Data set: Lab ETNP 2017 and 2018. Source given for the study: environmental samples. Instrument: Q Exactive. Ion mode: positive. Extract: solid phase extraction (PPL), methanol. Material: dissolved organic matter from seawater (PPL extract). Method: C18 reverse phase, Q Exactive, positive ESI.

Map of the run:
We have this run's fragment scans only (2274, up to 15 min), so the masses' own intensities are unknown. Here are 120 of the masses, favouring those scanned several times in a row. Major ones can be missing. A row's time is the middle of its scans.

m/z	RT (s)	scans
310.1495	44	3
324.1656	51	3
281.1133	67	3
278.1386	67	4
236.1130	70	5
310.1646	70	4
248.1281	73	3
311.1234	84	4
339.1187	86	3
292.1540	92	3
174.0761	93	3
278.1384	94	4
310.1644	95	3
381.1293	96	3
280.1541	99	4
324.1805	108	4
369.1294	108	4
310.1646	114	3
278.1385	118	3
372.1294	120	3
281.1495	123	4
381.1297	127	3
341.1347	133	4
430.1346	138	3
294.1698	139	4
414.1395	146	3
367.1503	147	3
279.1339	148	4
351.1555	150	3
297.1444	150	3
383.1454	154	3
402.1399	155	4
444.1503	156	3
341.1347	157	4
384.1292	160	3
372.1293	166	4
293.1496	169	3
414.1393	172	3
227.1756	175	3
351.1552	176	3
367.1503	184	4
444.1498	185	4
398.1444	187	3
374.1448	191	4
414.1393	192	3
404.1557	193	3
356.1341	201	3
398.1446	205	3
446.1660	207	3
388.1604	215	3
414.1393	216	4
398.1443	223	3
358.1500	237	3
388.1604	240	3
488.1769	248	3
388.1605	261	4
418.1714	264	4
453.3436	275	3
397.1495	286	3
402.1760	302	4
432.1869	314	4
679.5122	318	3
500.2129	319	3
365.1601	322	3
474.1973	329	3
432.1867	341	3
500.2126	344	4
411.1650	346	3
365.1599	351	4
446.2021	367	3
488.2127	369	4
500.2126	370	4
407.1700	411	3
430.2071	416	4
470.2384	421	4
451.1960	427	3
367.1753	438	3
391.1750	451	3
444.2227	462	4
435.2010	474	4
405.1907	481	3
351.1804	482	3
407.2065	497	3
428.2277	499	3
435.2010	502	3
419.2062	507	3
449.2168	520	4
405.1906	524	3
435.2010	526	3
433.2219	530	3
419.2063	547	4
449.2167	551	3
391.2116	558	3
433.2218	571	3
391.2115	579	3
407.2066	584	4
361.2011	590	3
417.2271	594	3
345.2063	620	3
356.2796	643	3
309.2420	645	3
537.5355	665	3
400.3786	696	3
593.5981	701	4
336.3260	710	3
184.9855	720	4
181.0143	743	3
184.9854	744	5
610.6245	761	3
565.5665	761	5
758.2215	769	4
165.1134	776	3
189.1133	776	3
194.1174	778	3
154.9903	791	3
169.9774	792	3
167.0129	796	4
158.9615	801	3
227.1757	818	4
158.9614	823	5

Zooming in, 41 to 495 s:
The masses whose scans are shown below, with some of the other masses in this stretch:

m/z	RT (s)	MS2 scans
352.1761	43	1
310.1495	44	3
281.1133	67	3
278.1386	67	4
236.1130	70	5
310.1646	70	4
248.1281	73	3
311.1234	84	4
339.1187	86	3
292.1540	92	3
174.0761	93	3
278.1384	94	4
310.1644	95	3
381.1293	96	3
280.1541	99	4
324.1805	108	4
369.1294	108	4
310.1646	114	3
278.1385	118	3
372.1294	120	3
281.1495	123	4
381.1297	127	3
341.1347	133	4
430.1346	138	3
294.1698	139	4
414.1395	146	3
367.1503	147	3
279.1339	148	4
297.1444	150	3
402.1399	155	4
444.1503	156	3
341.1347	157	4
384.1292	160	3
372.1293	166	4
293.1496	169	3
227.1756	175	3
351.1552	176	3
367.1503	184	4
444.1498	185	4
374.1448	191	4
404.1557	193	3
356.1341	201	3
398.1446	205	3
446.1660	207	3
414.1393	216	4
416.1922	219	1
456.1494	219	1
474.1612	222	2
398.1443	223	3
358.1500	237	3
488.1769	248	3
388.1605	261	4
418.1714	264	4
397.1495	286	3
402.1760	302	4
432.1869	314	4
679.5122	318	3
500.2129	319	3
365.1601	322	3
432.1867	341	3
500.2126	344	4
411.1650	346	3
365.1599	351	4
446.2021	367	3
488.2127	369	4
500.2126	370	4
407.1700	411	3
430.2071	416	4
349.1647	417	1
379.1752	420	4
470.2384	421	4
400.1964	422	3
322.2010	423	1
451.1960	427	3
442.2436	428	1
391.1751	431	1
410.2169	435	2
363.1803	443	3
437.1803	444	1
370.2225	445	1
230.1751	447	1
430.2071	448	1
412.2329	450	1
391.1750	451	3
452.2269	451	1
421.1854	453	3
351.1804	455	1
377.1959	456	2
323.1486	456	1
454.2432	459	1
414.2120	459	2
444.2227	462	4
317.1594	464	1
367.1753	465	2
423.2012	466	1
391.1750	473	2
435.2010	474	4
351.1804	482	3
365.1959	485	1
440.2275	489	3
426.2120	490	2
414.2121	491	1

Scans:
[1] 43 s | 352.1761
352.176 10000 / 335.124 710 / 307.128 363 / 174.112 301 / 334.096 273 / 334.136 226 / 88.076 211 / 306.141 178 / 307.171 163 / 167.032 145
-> By mass alone: 88.076 C4H10NO+. No formula scored well. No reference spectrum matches.

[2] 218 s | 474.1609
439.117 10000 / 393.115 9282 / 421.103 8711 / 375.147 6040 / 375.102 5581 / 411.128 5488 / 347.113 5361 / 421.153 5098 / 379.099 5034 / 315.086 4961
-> Composition C20H28NO12+; not identified further. Confidence 0.97.
Fragment ions:
315.086 = C17H15O6+
347.113 = C18H19O7+
411.128 = C19H23O10+ loss of CH5NO2

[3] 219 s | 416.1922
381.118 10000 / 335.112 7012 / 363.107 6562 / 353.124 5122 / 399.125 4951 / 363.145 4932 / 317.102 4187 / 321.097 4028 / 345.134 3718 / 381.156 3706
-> Likely formula C19H26O9 ([M+NH4]+, ion C19H30NO9+). Confidence 0.94.
Fragment ions:
317.102 = C17H17O6+
321.097 = C16H17O7+
335.112 = C17H19O7+
345.134 = C19H21O6+
353.124 = C17H21O8+
363.145 = C19H23O7+ loss of 2 H2O + NH3
381.156 = C19H25O8+ loss of H2O + NH3

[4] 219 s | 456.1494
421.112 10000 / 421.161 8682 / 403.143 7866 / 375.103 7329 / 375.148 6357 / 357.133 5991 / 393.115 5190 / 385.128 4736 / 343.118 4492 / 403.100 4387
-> Tentative composition C18H27NNaO11+. This ion alone may not settle the call. Confidence 0.90.
Fragment ions:
393.115 = C17H22NaO9+ loss of CH5NO2

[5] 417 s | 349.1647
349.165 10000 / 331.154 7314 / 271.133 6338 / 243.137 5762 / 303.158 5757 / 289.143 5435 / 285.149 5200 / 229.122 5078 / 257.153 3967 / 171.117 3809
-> Composition C19H25O6+; not identified further. Confidence 1.00.
Fragment ions:
171.117 = C13H15+ loss of C6H10O6
229.122 = C15H17O2+ loss of C4H8O4
243.137 = C16H19O2+ loss of C3H6O4
257.153 = C17H21O2+ loss of C2H4O4
271.133 = C17H19O3+ loss of C2H6O3
285.149 = C18H21O3+ loss of CH2O2 + H2O
289.143 = C17H21O4+ loss of C2H4O2
303.158 = C18H23O4+ loss of CH2O2
331.154 = C19H23O5+ loss of H2O
349.165 = C19H25O6+ precursor

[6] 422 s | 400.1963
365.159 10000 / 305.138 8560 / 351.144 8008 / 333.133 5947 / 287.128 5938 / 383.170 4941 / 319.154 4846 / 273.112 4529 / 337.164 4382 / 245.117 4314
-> Likely formula C19H26O8 ([M+NH4]+, ion C19H30NO8+). Confidence 0.97.
Fragment ions:
273.112 = C16H17O4+
287.128 = C17H19O4+
305.138 = C17H21O5+
319.154 = C18H23O5+
333.133 = C18H21O6+
337.164 = C18H25O6+ loss of CH5NO2
351.144 = C18H23O7+
365.159 = C19H25O7+ loss of H2O + NH3
383.170 = C19H27O8+ loss of NH3

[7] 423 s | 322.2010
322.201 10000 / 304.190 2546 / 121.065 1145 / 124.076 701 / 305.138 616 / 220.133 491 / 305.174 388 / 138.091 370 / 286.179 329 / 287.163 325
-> Composition C18H28NO4+; not identified further. Confidence 1.00.
Fragment ions:
121.065 = C8H9O+
124.076 = C7H10NO+ loss of C11H18O3
138.091 = C8H12NO+ loss of C10H16O3
220.133 = C13H18NO2+ loss of C5H10O2
286.179 = C18H24NO2+ loss of 2 H2O
287.163 = C18H23O3+ loss of H2O + NH3
304.190 = C18H26NO3+ loss of H2O
305.174 = C18H25O4+ loss of NH3
322.201 = C18H28NO4+ precursor

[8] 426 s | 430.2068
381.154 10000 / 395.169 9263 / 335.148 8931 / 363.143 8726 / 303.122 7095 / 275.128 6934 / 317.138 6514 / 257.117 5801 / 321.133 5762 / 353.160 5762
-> Composition C20H32NO9+; not identified further. Confidence 1.00.
Fragment ions:
303.122 = C17H19O5+
317.138 = C18H21O5+
321.133 = C17H21O6+
335.148 = C18H23O6+
353.160 = C18H25O7+ loss of C2H7NO2
363.143 = C19H23O7+
381.154 = C19H25O8+
395.169 = C20H27O8+ loss of H2O + NH3

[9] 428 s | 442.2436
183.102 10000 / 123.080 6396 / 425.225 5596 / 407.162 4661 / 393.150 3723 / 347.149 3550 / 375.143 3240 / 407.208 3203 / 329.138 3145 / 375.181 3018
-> Likely formula C22H32O8 ([M+NH4]+, ion C22H36NO8+). Confidence 0.96.
Fragment ions:
123.080 = C8H11O+
183.102 = C10H15O3+
329.138 = C19H21O5+
347.149 = C19H23O6+
375.181 = C21H27O6+
407.208 = C22H31O7+ loss of H2O + NH3

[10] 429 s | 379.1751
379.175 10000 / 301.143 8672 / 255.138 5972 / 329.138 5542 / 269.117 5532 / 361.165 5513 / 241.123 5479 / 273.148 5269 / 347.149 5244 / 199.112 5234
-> Composition C20H27O7+; not identified further. Confidence 1.00.
Fragment ions:
199.112 = C14H15O+ loss of C6H12O6
241.123 = C16H17O2+ loss of C4H10O5
255.138 = C17H19O2+ loss of C3H8O5
269.117 = C17H17O3+
273.148 = C17H21O3+ loss of C3H6O4
301.143 = C18H21O4+ loss of C2H6O3
329.138 = C19H21O5+
347.149 = C19H23O6+ loss of CH4O
361.165 = C20H25O6+ loss of H2O
379.175 = C20H27O7+ precursor

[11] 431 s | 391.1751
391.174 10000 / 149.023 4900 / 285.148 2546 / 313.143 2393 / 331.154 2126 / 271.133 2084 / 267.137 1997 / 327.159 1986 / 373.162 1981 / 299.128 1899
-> Composition C21H27O7+; not identified further. Confidence 1.00.
Fragment ions:
149.023 = C8H5O3+
267.137 = C18H19O2+ loss of C3H8O5
271.133 = C17H19O3+ loss of C4H8O4
285.148 = C18H21O3+ loss of C3H6O4
299.128 = C18H19O4+ loss of C3H8O3
313.143 = C19H21O4+ loss of C2H6O3
327.159 = C20H23O4+ loss of CH2O2 + H2O
331.154 = C19H23O5+ loss of C2H4O2
373.162 = C21H25O6+ loss of H2O
391.174 = C21H27O7+ precursor

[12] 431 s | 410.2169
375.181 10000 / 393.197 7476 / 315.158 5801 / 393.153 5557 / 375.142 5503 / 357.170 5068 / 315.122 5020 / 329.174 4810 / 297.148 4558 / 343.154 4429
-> Likely formula C21H28O7 ([M+NH4]+, ion C21H32NO7+). Confidence 0.96.
Fragment ions:
297.148 = C19H21O3+
315.122 = C18H19O5+
315.158 = C19H23O4+
329.174 = C20H25O4+
343.154 = C20H23O5+
357.170 = C21H25O5+ loss of 2 H2O + NH3
375.181 = C21H27O6+ loss of H2O + NH3

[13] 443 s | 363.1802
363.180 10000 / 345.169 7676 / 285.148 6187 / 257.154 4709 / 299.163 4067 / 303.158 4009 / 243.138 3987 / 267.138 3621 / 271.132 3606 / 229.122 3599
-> Composition C20H27O6+; not identified further. Confidence 1.00.
Fragment ions:
229.122 = C15H17O2+ loss of C5H10O4
243.138 = C16H19O2+ loss of C4H8O4
257.154 = C17H21O2+ loss of C3H6O4
267.138 = C18H19O2+
271.132 = C17H19O3+ loss of C3H8O3
285.148 = C18H21O3+ loss of C2H6O3
299.163 = C19H23O3+ loss of CH2O2 + H2O
303.158 = C18H23O4+ loss of C2H4O2
345.169 = C20H25O5+ loss of H2O
363.180 = C20H27O6+ precursor

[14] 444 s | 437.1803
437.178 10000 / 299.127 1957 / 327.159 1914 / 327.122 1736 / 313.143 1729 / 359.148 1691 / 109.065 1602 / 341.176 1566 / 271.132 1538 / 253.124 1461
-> Composition C22H29O9+; not identified further. Confidence 0.94.
Fragment ions:
109.065 = C7H9O+
271.132 = C17H19O3+ loss of C5H10O6
299.127 = C18H19O4+ loss of C4H10O5
313.143 = C19H21O4+ loss of C3H8O5
327.122 = C19H19O5+
327.159 = C20H23O4+ loss of C2H6O5
341.176 = C21H25O4+ loss of CH4O5
359.148 = C20H23O6+ loss of C2H6O3
437.178 = C22H29O9+ precursor

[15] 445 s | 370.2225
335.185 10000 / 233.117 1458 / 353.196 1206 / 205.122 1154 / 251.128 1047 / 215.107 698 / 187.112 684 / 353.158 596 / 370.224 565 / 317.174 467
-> Likely formula C19H28O6 ([M+NH4]+, ion C19H32NO6+). Confidence 0.98.
Fragment ions:
187.112 = C13H15O+
205.122 = C13H17O2+ loss of C6H15NO4
251.128 = C14H19O4+ loss of C5H13NO2
317.174 = C19H25O4+ loss of 2 H2O + NH3
335.185 = C19H27O5+ loss of H2O + NH3
353.196 = C19H29O6+ loss of NH3
370.224 = C19H32NO6+ precursor

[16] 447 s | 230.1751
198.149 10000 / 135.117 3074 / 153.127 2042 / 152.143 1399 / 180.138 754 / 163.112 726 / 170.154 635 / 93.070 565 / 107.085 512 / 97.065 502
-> Likely formula C12H23NO3 ([M+H]+, ion C12H24NO3+). Confidence 1.00.
Fragment ions:
93.070 = C7H9+
97.065 = C6H9O+ loss of C6H15NO2
107.085 = C8H11+
135.117 = C10H15+
152.143 = C10H18N+ loss of C2H6O3
153.127 = C10H17O+ loss of C2H7NO2
163.112 = C11H15O+
170.154 = C10H20NO+ loss of C2H4O2
180.138 = C11H18NO+
198.149 = C11H20NO2+ loss of CH4O

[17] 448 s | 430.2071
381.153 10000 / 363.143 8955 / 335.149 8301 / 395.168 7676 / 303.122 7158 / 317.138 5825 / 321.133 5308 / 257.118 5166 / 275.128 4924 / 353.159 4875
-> Likely formula C20H28O9 ([M+NH4]+, ion C20H32NO9+). Confidence 0.97.
Fragment ions:
303.122 = C17H19O5+
317.138 = C18H21O5+
321.133 = C17H21O6+
335.149 = C18H23O6+
353.159 = C18H25O7+ loss of C2H7NO2
363.143 = C19H23O7+
381.153 = C19H25O8+
395.168 = C20H27O8+ loss of H2O + NH3

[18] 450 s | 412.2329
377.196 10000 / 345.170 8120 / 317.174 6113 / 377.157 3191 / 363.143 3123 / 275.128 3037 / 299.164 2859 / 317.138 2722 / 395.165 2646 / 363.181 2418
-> Likely formula C21H30O7 ([M+NH4]+, ion C21H34NO7+). Confidence 0.96.
Fragment ions:
299.164 = C19H23O3+
317.138 = C18H21O5+
317.174 = C19H25O4+
345.170 = C20H25O5+
363.181 = C20H27O6+
377.196 = C21H29O6+ loss of H2O + NH3

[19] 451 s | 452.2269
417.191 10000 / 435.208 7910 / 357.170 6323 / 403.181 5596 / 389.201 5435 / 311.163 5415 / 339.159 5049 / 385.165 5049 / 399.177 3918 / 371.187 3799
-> Likely formula C23H30O8 ([M+NH4]+, ion C23H34NO8+). Confidence 0.96. Class: Prenol lipids.
Fragment ions:
311.163 = C20H23O3+
339.159 = C21H23O4+
357.170 = C21H25O5+
371.187 = C22H27O5+
385.165 = C22H25O6+
417.191 = C23H29O7+ loss of H2O + NH3

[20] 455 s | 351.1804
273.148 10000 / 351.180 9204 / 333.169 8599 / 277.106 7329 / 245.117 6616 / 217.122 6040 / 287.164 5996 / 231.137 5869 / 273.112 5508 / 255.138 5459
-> Composition C19H27O6+; not identified further. Confidence 1.00.
Fragment ions:
217.122 = C14H17O2+ loss of C5H10O4
231.137 = C15H19O2+ loss of C4H8O4
245.117 = C15H17O3+ loss of C4H10O3
255.138 = C17H19O2+
273.112 = C16H17O4+
273.148 = C17H21O3+ loss of C2H6O3
277.106 = C15H17O5+ loss of C4H10O
287.164 = C18H23O3+ loss of CH2O2 + H2O
333.169 = C19H25O5+ loss of H2O
351.180 = C19H27O6+ precursor

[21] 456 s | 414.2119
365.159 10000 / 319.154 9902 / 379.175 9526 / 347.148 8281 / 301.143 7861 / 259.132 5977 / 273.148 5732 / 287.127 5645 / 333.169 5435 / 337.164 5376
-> Likely formula C20H28O8 ([M+NH4]+, ion C20H32NO8+). Confidence 0.97.
Fragment ions:
273.148 = C17H21O3+
287.127 = C17H19O4+
301.143 = C18H21O4+
319.154 = C18H23O5+
333.169 = C19H25O5+
337.164 = C18H25O6+ loss of C2H7NO2
347.148 = C19H23O6+
365.159 = C19H25O7+
379.175 = C20H27O7+ loss of H2O + NH3

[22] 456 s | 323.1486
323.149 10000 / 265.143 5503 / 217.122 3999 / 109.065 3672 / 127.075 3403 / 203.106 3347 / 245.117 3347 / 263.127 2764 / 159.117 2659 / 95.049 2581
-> Composition C17H23O6+; not identified further. Confidence 1.00.
Fragment ions:
95.049 = C6H7O+
109.065 = C7H9O+
127.075 = C7H11O2+ loss of C10H12O4
159.117 = C12H15+ loss of C5H8O6
203.106 = C13H15O2+ loss of C4H8O4
217.122 = C14H17O2+ loss of C3H6O4
245.117 = C15H17O3+ loss of C2H6O3
263.127 = C15H19O4+ loss of C2H4O2
265.143 = C15H21O4+ loss of C2H2O2
323.149 = C17H23O6+ precursor

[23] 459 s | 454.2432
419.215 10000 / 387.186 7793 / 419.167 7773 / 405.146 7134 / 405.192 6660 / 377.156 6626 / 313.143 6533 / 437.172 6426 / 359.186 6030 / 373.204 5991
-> Likely formula C23H32O8 ([M+NH4]+, ion C23H36NO8+).

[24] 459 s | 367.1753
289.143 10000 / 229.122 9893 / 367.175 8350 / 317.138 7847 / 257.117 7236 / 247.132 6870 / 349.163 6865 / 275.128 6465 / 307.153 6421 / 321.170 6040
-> Composition C19H27O7+; not identified further. Confidence 1.00.
Fragment ions:
229.122 = C15H17O2+ loss of C4H10O5
247.132 = C15H19O3+ loss of C4H8O4
257.117 = C16H17O3+
275.128 = C16H19O4+ loss of C3H8O3
289.143 = C17H21O4+ loss of C2H6O3
307.153 = C17H23O5+ loss of C2H4O2
317.138 = C18H21O5+
321.170 = C18H25O5+ loss of CH2O2
349.163 = C19H25O6+ loss of H2O
367.175 = C19H27O7+ precursor

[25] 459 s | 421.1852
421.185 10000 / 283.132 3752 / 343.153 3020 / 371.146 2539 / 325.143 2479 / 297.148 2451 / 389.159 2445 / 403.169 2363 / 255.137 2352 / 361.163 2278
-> Likely formula C22H28O8 ([M+H]+, ion C22H29O8+). Confidence 0.88.
Fragment ions:
255.137 = C17H19O2+ loss of C5H10O6
283.132 = C18H19O3+ loss of C4H10O5
297.148 = C19H21O3+ loss of C3H8O5
325.143 = C20H21O4+
343.153 = C20H23O5+ loss of C2H6O3
361.163 = C20H25O6+ loss of C2H4O2
389.159 = C21H25O7+ loss of CH4O
421.185 = C22H29O8+ precursor

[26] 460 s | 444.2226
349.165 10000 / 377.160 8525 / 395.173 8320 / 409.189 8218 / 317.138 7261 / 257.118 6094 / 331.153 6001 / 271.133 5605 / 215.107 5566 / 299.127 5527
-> Likely formula C21H30O9 ([M+NH4]+, ion C21H34NO9+). Confidence 0.91.
Fragment ions:
215.107 = C14H15O2+
299.127 = C18H19O4+
317.138 = C18H21O5+
331.153 = C19H23O5+
349.165 = C19H25O6+
377.160 = C20H25O7+

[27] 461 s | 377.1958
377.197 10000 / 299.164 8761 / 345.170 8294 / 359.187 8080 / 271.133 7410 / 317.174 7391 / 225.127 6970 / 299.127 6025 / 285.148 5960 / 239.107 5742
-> Likely formula C21H28O6 ([M+H]+, ion C21H29O6+). Confidence 0.88.
Fragment ions:
225.127 = C16H17O+ loss of C5H12O5
271.133 = C17H19O3+ loss of C4H10O3
285.148 = C18H21O3+ loss of C3H8O3
299.127 = C18H19O4+
299.164 = C19H23O3+ loss of C2H6O3
317.174 = C19H25O4+ loss of C2H4O2
345.170 = C20H25O5+ loss of CH4O
377.197 = C21H29O6+ precursor

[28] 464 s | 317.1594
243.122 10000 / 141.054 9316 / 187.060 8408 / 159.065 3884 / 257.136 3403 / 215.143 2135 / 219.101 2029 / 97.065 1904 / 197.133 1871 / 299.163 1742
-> Tentative composition C15H25O7+. Confidence 0.52.
Fragment ions:
97.065 = C6H9O+
141.054 = C7H9O3+ loss of C8H16O4
159.065 = C7H11O4+ loss of C8H14O3
187.060 = C8H11O5+ loss of C7H14O2
219.101 = C13H15O3+
243.122 = C12H19O5+ loss of C3H6O2

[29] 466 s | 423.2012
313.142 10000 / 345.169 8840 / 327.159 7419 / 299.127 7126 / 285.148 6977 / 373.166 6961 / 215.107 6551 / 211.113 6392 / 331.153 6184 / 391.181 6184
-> Likely formula C22H30O8 ([M+H]+, ion C22H31O8+). Confidence 0.83.
Fragment ions:
215.107 = C14H15O2+
285.148 = C18H21O3+ loss of C4H10O5
313.142 = C19H21O4+
327.159 = C20H23O4+
331.153 = C19H23O5+ loss of C3H8O3
345.169 = C20H25O5+ loss of C2H6O3
373.166 = C21H25O6+

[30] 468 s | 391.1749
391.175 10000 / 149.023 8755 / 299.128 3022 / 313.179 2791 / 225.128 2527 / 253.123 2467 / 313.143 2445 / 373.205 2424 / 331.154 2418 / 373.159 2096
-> Likely formula C21H26O7 ([M+H]+, ion C21H27O7+). Confidence 0.76.
Fragment ions:
149.023 = C8H5O3+
225.128 = C16H17O+ loss of C5H10O6
253.123 = C17H17O2+ loss of C4H10O5
299.128 = C18H19O4+ loss of C3H8O3
313.143 = C19H21O4+ loss of C2H6O3
313.179 = C20H25O3+ loss of CH2O4
331.154 = C19H23O5+ loss of C2H4O2
391.175 = C21H27O7+ precursor

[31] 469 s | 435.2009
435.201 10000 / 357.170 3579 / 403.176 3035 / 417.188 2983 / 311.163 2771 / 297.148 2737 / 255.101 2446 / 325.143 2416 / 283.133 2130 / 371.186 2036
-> Tentative composition C23H31O8+. Confidence 0.87.
Fragment ions:
255.101 = C16H15O3+ loss of C7H16O5
283.133 = C18H19O3+ loss of C5H12O5
297.148 = C19H21O3+ loss of C4H10O5
311.163 = C20H23O3+ loss of C3H8O5
325.143 = C20H21O4+
357.170 = C21H25O5+ loss of C2H6O3
371.186 = C22H27O5+ loss of CH2O2 + H2O
403.176 = C22H27O7+ loss of CH4O
435.201 = C23H31O8+ precursor

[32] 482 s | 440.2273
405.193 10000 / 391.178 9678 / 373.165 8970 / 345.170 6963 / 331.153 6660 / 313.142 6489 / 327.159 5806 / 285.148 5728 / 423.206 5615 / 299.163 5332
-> Likely formula C22H30O8 ([M+NH4]+, ion C22H34NO8+). Confidence 0.96.
Fragment ions:
299.163 = C19H23O3+
313.142 = C19H21O4+
327.159 = C20H23O4+
331.153 = C19H23O5+
345.170 = C20H25O5+
373.165 = C21H25O6+

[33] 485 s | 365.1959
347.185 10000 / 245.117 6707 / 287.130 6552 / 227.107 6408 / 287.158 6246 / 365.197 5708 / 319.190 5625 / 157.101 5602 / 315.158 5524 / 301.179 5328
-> Likely formula C20H28O6 ([M+H]+, ion C20H29O6+). Confidence 0.85.
Fragment ions:
157.101 = C12H13+
245.117 = C15H17O3+ loss of C5H12O3
301.179 = C19H25O3+ loss of CH2O2 + H2O
315.158 = C19H23O4+
319.190 = C19H27O4+ loss of CH2O2
347.185 = C20H27O5+ loss of H2O
365.197 = C20H29O6+ precursor

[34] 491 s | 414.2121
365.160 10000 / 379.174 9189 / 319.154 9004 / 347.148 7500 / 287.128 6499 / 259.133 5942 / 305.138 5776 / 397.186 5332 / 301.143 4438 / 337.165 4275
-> Likely formula C20H28O8 ([M+NH4]+, ion C20H32NO8+). Confidence 0.94.
Fragment ions:
287.128 = C17H19O4+
301.143 = C18H21O4+
305.138 = C17H21O5+
319.154 = C18H23O5+
337.165 = C18H25O6+ loss of C2H7NO2
347.148 = C19H23O6+
365.160 = C19H25O7+
379.174 = C20H27O7+ loss of H2O + NH3
397.186 = C20H29O8+ loss of NH3

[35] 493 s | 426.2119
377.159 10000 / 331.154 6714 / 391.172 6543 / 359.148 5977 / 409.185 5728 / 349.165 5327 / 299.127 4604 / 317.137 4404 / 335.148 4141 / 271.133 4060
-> Likely formula C21H28O8 ([M+NH4]+, ion C21H32NO8+). Confidence 0.95.
Fragment ions:
299.127 = C18H19O4+
317.137 = C18H21O5+
331.154 = C19H23O5+
335.148 = C18H23O6+ loss of C3H9NO2
349.165 = C19H25O6+ loss of C2H7NO2
359.148 = C20H23O6+
377.159 = C20H25O7+
409.185 = C21H29O8+ loss of NH3

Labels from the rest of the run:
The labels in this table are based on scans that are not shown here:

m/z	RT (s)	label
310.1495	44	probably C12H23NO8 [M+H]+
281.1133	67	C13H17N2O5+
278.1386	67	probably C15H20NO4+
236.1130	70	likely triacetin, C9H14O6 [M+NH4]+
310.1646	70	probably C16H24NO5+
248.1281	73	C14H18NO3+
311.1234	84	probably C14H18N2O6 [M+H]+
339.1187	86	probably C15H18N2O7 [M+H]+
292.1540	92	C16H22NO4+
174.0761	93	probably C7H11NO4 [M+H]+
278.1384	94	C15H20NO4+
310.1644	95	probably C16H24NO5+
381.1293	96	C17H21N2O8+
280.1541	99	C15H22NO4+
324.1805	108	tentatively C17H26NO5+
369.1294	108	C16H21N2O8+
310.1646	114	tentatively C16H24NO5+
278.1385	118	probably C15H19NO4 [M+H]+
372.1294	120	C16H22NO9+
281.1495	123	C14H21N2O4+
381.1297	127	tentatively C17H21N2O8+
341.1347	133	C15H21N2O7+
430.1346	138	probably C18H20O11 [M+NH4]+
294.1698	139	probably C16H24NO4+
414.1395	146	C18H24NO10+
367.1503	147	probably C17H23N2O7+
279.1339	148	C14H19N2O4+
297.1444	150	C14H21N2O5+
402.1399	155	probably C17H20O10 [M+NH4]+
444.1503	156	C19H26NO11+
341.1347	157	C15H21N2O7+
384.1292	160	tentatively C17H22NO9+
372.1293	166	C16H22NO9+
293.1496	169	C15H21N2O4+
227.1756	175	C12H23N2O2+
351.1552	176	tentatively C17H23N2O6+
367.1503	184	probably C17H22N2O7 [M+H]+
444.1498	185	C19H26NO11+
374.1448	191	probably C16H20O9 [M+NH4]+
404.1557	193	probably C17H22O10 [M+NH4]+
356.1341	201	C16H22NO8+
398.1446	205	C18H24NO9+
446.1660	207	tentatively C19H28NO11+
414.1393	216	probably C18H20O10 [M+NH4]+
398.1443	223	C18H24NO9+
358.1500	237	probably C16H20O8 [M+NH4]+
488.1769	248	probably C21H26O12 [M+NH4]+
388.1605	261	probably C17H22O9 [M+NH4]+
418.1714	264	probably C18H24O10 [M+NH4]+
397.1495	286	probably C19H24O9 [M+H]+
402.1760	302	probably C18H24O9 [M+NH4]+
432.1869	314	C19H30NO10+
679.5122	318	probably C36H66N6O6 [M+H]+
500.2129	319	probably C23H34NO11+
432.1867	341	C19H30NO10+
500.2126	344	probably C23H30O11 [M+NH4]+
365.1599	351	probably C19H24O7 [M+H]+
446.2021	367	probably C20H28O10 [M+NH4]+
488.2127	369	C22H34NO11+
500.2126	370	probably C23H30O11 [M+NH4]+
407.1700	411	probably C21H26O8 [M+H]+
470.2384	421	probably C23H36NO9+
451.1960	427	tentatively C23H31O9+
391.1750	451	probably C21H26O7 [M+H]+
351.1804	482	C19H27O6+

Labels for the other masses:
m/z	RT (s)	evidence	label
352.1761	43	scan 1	no label
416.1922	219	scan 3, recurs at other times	probably C19H26O9 [M+NH4]+ (perhaps background, or a peak's tail)
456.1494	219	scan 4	tentatively C18H27NNaO11+
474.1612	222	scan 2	C20H28NO12+
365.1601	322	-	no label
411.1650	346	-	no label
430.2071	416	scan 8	C20H32NO9+
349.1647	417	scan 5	C19H25O6+
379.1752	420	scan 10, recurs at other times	C20H27O7+ (perhaps background, or a peak's tail)
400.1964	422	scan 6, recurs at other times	probably C19H26O8 [M+NH4]+ (perhaps background, or a peak's tail)
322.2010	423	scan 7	C18H28NO4+
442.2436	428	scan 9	probably C22H32O8 [M+NH4]+
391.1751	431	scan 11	C21H27O7+
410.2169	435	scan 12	probably C21H28O7 [M+NH4]+
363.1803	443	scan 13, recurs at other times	C20H27O6+ (perhaps background, or a peak's tail)
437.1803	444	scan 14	C22H29O9+
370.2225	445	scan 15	probably C19H28O6 [M+NH4]+
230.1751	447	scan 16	probably C12H23NO3 [M+H]+
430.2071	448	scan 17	probably C20H28O9 [M+NH4]+
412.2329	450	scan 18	probably C21H30O7 [M+NH4]+
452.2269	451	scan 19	probably C23H30O8 [M+NH4]+
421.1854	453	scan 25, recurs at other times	probably C22H28O8 [M+H]+ (perhaps background, or a peak's tail)
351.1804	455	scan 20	C19H27O6+
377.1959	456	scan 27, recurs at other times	probably C21H28O6 [M+H]+ (perhaps background, or a peak's tail)
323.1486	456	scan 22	C17H23O6+
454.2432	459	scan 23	probably C23H32O8 [M+NH4]+
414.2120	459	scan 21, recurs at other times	probably C20H28O8 [M+NH4]+ (perhaps background, or a peak's tail)
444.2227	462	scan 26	probably C21H30O9 [M+NH4]+
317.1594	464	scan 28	tentatively C15H25O7+
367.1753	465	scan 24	C19H27O7+
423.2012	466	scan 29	probably C22H30O8 [M+H]+
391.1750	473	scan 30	probably C21H26O7 [M+H]+
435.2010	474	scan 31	tentatively C23H31O8+
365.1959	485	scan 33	probably C20H28O6 [M+H]+
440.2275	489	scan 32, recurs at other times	probably C22H30O8 [M+NH4]+ (perhaps background, or a peak's tail)
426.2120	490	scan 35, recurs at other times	probably C21H28O8 [M+NH4]+ (perhaps background, or a peak's tail)
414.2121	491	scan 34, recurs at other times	probably C20H28O8 [M+NH4]+ (perhaps background, or a peak's tail)